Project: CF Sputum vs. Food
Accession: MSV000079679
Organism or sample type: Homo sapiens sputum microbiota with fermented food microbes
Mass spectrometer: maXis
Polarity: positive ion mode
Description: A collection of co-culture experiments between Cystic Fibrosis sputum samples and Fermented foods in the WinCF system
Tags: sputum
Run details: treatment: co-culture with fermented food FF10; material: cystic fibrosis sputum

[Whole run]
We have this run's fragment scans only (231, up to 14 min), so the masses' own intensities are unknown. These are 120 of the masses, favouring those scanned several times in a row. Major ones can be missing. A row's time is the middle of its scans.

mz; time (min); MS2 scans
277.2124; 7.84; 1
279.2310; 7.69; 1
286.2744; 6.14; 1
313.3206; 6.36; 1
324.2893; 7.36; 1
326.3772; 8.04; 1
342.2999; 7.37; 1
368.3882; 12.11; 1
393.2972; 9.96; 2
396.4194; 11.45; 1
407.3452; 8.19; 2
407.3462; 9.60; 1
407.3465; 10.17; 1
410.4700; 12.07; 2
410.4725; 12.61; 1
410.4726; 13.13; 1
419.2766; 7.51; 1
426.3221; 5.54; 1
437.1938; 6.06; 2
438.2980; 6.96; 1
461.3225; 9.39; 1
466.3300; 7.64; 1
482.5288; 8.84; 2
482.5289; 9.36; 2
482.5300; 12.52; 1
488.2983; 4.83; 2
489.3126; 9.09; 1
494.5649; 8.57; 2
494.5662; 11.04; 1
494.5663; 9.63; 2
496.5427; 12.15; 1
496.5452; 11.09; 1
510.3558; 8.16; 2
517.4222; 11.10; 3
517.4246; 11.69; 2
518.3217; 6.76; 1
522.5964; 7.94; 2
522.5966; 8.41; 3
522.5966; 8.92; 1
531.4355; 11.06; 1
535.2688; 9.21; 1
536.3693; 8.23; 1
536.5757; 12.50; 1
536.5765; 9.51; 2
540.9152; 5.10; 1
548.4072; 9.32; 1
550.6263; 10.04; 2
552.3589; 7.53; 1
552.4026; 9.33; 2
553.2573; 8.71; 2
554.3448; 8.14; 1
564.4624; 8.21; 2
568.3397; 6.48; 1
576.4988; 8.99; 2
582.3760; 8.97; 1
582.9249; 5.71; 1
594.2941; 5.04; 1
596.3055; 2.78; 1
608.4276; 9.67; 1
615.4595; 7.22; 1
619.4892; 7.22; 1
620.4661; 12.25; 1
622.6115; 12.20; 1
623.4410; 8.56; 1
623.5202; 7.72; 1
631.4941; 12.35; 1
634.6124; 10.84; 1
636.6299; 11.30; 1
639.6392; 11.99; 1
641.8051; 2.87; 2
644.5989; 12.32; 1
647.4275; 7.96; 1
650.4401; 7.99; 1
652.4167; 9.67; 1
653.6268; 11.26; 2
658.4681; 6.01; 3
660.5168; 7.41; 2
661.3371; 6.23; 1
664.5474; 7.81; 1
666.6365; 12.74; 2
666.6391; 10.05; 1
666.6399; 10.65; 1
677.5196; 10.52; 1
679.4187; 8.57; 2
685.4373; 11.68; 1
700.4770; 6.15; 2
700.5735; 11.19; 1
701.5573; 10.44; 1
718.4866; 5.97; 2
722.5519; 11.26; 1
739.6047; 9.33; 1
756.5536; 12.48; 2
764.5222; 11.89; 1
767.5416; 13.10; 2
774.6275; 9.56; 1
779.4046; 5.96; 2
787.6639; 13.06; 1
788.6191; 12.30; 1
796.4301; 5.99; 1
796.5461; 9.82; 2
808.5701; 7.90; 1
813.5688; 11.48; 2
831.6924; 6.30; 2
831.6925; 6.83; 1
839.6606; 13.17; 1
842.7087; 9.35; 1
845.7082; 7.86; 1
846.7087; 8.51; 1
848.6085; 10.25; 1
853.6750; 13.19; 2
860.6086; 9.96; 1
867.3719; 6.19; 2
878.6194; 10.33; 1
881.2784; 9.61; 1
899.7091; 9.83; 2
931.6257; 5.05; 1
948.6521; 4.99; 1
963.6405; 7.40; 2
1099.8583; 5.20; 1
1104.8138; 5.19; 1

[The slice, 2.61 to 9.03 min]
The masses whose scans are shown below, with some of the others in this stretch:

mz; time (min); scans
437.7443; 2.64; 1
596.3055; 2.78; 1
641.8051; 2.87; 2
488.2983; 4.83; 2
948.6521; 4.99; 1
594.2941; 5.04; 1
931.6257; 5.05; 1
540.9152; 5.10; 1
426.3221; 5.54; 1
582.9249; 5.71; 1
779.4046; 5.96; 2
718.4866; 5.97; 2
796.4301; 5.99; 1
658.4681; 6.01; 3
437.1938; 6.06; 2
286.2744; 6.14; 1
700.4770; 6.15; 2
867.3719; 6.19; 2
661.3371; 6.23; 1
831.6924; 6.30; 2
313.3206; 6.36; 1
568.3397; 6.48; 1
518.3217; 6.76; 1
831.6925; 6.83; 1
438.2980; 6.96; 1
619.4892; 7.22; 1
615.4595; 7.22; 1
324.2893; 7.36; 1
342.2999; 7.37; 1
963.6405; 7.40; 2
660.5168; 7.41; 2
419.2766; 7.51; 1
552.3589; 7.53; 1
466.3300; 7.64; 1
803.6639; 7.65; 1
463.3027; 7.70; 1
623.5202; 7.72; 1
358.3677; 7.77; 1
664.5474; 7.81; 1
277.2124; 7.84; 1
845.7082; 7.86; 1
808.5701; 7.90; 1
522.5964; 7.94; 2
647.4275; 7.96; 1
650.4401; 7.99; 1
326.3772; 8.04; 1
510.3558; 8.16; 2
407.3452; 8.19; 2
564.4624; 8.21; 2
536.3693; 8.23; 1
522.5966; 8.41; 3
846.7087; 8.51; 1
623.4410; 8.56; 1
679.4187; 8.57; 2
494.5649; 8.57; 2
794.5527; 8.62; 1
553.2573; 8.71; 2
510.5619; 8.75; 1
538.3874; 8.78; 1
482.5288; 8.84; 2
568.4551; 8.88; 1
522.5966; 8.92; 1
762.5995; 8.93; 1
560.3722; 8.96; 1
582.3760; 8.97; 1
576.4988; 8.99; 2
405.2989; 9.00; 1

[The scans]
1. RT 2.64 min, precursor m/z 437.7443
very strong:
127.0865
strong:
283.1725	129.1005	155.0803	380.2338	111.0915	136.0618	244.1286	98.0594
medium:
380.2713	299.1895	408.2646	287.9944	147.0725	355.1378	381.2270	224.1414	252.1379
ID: Low-mass fragments fit 111.0915 C6H11N2+.

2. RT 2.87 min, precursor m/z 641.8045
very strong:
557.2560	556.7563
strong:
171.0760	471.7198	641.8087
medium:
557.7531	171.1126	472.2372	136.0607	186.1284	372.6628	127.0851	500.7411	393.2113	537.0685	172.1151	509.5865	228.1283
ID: Low-mass fragments fit 171.0760 C7H11N2O3+.

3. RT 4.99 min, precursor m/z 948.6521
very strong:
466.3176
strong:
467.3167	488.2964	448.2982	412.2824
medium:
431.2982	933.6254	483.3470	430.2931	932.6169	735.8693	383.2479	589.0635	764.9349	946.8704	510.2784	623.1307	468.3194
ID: Composition C52H90N3O12+; not identified further. This ion alone may not settle the call. Confidence 0.98.
Peak assignments: m/z 383.2479 C27H31N2+; m/z 412.2824 C21H38N3O5+; m/z 466.3176 C26H44NO6+; m/z 467.3167 C30H43O4+; m/z 483.3470 C31H47O4+; m/z 933.6254 C51H87N3O12+•

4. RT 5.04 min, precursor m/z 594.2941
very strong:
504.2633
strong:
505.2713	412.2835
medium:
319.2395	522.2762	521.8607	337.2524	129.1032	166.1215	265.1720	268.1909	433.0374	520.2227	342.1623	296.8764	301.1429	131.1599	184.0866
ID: Low-mass fragments fit 129.1032 C6H13N2O+.

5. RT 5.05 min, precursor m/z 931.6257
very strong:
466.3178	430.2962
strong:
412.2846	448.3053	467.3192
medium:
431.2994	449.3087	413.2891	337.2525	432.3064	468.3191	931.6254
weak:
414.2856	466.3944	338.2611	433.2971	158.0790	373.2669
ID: Composition C52H87N2O12+; not identified further. Confidence 1.00.
Peak assignments: m/z 337.2525 C24H33O+; m/z 412.2846 C26H38NO3+; m/z 414.2856 C22H40NO6+; m/z 430.2962 C26H40NO4+; m/z 448.3053 C26H42NO5+; m/z 466.3178 C26H44NO6+; m/z 468.3191 C22H46NO9+; m/z 931.6254 precursor

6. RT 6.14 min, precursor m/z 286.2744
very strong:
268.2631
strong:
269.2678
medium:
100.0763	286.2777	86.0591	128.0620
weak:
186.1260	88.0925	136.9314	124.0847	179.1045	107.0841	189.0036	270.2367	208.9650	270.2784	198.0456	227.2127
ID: Likely formula C17H35NO2 ([M+H]+, ion C17H36NO2+). Confidence 0.89.
Peak assignments: m/z 100.0763 C5H10NO+; m/z 268.2631 C17H34NO+; m/z 286.2777 precursor

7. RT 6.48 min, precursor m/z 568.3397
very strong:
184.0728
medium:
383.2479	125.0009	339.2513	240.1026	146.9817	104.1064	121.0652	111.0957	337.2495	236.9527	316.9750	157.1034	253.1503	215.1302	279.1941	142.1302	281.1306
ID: Likely formula C30H50NO7P ([M+H]+, ion C30H51NO7P+). Confidence 0.72. Class: Glycerophospholipids.
Peak assignments: m/z 104.1064 C5H14NO+; m/z 121.0652 C8H9O+; m/z 125.0009 C2H6O4P+; m/z 240.1026 C15H14NO2+; m/z 281.1306 C15H22O3P+; m/z 337.2495 C17H38O4P+; m/z 383.2479 C24H33NO3+•

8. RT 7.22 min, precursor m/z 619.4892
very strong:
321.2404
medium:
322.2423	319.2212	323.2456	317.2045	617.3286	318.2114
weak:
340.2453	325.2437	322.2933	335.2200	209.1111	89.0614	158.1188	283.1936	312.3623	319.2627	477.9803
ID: Composition C36H68NaO6+; not identified further. Confidence 0.93.
Peak assignments: m/z 321.2404 C18H34NaO3+

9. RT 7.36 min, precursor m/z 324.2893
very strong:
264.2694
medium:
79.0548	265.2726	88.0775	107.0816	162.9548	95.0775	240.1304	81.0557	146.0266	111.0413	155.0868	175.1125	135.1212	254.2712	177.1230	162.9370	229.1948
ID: Composition C20H38NO2+; not identified further. Confidence 0.98.
Peak assignments: m/z 79.0548 C6H7+; m/z 175.1125 C12H15O+; m/z 229.1948 C17H25+; m/z 264.2694 C18H34N+

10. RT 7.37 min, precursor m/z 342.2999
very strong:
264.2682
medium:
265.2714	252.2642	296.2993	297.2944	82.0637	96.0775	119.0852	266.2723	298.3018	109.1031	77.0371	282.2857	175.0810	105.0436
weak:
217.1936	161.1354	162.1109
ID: Tentatively the lipid Cer 20:1;O2 (C20H39NO3, [M+H]+). Confidence 0.58.
Peak assignments: m/z 119.0852 C9H11+; m/z 264.2682 C18H34N+

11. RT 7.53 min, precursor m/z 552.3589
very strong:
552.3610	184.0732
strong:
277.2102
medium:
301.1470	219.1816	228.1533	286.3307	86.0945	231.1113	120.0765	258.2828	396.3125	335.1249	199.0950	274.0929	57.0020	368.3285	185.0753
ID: No annotation.

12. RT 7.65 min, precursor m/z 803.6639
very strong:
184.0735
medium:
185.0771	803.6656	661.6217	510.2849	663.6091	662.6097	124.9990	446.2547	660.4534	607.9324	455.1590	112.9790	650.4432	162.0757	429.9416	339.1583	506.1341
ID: Probably SM 40:1;O3, C45H91N2O7P, as [M+H]+. Confidence 0.75.
Peak assignments: m/z 124.9990 C4HN2O3+; m/z 162.0757 C6H12NO4+; m/z 662.6097 C42H80NO4+; m/z 803.6656 precursor

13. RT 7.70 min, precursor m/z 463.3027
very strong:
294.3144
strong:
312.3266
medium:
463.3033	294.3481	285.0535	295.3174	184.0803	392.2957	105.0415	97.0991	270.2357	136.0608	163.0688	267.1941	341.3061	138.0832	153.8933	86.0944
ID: Unassigned.

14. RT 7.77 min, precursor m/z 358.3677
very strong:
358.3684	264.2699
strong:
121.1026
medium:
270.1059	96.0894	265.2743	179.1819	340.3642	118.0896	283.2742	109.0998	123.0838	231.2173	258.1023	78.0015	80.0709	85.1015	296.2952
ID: Best ion formula, uncertain: C22H48NO2+. Some main peaks are unassigned, so the spectrum may be mixed.

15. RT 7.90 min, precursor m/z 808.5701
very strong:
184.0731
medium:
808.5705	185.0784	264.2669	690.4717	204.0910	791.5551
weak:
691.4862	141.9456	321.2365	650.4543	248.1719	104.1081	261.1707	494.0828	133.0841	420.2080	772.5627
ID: Tentatively CCCCCCCCCCCCCCCC(=O)OCC(COP(=O)([O-])OCC[N+](C)(C)C)OC(=O)CCCCCCCC1OOC(CCCCCCCC)O1 or a related isomer (C42H82NO11P, [M+H]+). Confidence 0.68.
Peak assignments: m/z 690.4717 C36H69NO9P+; m/z 808.5705 precursor

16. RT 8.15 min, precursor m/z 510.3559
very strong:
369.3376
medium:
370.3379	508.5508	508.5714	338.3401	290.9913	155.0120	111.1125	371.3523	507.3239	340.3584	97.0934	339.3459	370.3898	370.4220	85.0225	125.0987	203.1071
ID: Fragments are those of a lysophosphatidylethanolamine. Mass fits LPE 20:0, C25H52NO7P, as [M+H]+.
Peak assignments: m/z 203.1071 C13H15O2+; m/z 340.3584 C22H46NO+; m/z 369.3376 C23H45O3+; m/z 371.3523 C23H47O3+

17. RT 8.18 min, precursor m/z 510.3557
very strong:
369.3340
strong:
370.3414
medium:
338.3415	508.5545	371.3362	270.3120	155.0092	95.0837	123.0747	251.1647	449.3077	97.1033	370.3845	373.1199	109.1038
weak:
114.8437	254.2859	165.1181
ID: Level 3: LPE 20:0 | C25H52NO7P | [M+H]+.
Peak assignments: m/z 251.1647 C15H23O3+; m/z 254.2859 C17H36N+; m/z 338.3415 C22H44NO+

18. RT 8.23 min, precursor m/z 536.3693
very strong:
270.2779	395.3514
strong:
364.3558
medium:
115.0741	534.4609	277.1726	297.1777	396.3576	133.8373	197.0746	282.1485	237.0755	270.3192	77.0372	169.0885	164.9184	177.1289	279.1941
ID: Fragments are those of a lysophosphatidylethanolamine. Mass fits LPE 22:1, C27H54NO7P, as [M+H]+. The chain is known only by its carbons and double bonds.
Peak assignments: m/z 169.0885 C12H11N+•; m/z 395.3514 C25H47O3+

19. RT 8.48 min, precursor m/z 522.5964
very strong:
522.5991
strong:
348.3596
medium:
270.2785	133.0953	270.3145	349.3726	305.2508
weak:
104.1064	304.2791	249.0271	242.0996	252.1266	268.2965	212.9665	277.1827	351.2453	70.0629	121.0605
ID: Best ion formula, uncertain: C36H76N+.

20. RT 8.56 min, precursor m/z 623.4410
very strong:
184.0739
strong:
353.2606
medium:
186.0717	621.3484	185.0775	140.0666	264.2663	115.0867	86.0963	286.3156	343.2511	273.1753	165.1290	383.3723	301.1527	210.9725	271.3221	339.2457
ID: Likely formula C31H60NO8P ([M+NH4]+, ion C31H64N2O8P+). This scan alone may not settle the call. Confidence 0.70.
Peak assignments: m/z 86.0963 C5H12N+; m/z 115.0867 C5H11N2O+; m/z 301.1527 C10H26N2O6P+

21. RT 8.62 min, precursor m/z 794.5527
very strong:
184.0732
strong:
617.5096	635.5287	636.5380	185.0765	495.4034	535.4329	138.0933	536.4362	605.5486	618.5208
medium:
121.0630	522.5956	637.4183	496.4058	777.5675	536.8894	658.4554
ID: Neutral losses: C6H8O6 to 618.5208.

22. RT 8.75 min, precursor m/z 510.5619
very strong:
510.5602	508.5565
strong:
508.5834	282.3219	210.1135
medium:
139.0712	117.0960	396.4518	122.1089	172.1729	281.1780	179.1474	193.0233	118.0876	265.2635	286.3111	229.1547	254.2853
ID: Best ion formula, uncertain: C34H72NO+. This scan alone may not settle the call. Some main peaks are unassigned, so the spectrum may be mixed.

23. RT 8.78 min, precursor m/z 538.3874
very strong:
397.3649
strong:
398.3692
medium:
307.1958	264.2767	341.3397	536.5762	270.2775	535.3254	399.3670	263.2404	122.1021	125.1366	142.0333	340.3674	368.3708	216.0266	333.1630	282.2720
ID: Composition C27H57NO7P+; not identified further.

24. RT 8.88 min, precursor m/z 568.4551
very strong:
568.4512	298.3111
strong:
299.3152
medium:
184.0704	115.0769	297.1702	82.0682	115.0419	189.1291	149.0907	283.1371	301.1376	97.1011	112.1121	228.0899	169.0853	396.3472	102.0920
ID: Low-mass fragments fit 112.1121 C7H14N+, 102.0920 C5H12NO+, 97.1011 C7H13+.

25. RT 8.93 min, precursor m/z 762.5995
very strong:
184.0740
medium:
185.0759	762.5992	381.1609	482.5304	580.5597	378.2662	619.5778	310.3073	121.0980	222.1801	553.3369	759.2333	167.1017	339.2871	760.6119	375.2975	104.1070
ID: [M+H]+ of PC 34:0, C42H84NO8P (rule-based lipid annotation).
Peak assignments: m/z 104.1070 C5H14NO+; m/z 378.2662 C22H36NO4+; m/z 482.5304 C32H68NO+; m/z 619.5778 C37H80O4P+; m/z 762.5992 precursor

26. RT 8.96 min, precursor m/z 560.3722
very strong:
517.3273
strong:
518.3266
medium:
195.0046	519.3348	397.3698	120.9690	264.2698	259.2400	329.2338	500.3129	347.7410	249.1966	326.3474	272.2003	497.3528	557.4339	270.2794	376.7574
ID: Neutral losses: C3H6 to 518.3266.

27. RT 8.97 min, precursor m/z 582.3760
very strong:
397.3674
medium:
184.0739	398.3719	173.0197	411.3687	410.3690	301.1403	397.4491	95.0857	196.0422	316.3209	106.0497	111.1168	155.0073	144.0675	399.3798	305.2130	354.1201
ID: Tentatively the lipid PS O-22:0 (C28H56NO9P, [M+H]+). Confidence 0.58.
Peak assignments: m/z 95.0857 C7H11+; m/z 106.0497 C3H8NO3+; m/z 111.1168 C8H15+; m/z 301.1403 C11H26O7P+; m/z 305.2130 C19H29O3+; m/z 316.3209 C19H42NO2+; m/z 397.3674 C25H49O3+

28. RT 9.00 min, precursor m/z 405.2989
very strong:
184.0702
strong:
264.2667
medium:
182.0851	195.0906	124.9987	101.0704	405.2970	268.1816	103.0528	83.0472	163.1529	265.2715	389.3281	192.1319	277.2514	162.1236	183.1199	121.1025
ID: Low-mass fragments fit 162.1236 C6H16N3O2+, 101.0704 C4H9N2O+.

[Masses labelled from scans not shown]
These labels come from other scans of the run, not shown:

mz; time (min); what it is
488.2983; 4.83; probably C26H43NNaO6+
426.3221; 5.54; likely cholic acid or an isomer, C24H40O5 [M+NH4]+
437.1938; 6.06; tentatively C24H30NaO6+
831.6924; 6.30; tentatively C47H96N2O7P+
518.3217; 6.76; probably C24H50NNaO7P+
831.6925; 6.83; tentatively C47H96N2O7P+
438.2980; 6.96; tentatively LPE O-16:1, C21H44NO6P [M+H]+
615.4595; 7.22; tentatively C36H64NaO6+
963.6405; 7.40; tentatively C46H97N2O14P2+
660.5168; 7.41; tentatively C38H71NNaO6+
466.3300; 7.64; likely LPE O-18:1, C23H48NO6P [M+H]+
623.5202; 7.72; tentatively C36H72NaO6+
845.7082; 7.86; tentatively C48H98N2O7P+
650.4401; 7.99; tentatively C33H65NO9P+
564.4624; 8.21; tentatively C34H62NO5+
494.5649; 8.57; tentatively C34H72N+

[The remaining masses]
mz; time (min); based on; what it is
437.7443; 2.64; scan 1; not assigned
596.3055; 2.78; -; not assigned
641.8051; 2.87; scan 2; not assigned
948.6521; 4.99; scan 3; probably C52H90N3O12+
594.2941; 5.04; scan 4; not assigned
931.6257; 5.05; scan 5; C52H87N2O12+
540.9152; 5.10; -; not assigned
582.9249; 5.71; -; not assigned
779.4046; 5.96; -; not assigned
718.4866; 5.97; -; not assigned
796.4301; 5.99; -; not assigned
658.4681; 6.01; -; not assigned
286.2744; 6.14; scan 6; probably C17H35NO2 [M+H]+
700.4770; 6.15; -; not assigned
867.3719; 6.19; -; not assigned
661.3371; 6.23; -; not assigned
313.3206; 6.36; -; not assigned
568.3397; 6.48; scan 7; probably C30H50NO7P [M+H]+
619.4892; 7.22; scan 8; C36H68NaO6+
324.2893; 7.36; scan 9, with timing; probably [M+H-H2O]+ of the molecule that gives 342.2999 (tentatively Cer 20:1;O2)
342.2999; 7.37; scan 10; tentatively Cer 20:1;O2, C20H39NO3 [M+H]+
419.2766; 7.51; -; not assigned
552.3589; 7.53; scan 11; not assigned
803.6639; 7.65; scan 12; likely SM 40:1;O3, C45H91N2O7P [M+H]+
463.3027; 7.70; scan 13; not assigned
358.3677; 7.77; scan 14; tentatively C22H48NO2+ (the spectrum may be mixed)
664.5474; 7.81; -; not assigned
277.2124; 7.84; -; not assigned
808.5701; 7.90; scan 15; tentatively CCCCCCCCCCCCCCCC(=O)OCC(COP(=O)([O-])OCC[N+](C)(C)C)OC(=O)CCCCCCCC1OOC(CCCCCCCC)O1 or an isomer, C42H82NO11P [M+H]+
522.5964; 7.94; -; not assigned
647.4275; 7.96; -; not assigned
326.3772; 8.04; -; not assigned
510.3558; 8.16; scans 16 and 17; LPE 20:0, C25H52NO7P [M+H]+
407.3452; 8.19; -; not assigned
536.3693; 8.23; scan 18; LPE 22:1, C27H54NO7P [M+H]+
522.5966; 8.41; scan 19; tentatively C36H76N+
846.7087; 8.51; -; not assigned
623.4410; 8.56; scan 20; probably C31H60NO8P [M+NH4]+
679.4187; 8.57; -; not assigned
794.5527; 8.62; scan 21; not assigned
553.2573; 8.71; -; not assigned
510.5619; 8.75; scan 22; tentatively C34H72NO+ (the spectrum may be mixed)
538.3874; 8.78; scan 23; probably C27H57NO7P+
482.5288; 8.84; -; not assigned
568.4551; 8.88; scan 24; not assigned
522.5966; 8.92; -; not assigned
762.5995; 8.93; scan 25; PC 34:0, C42H84NO8P [M+H]+
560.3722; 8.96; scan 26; not assigned
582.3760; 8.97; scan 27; tentatively PS O-22:0, C28H56NO9P [M+H]+
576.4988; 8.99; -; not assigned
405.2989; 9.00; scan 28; not assigned

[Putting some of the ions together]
- At 7.37 min, 2 masses probably come from one molecule, tentatively Cer 20:1;O2 (C20H39NO3): 342.2999 [M+H]+ and 324.2893 [M+H-H2O]+.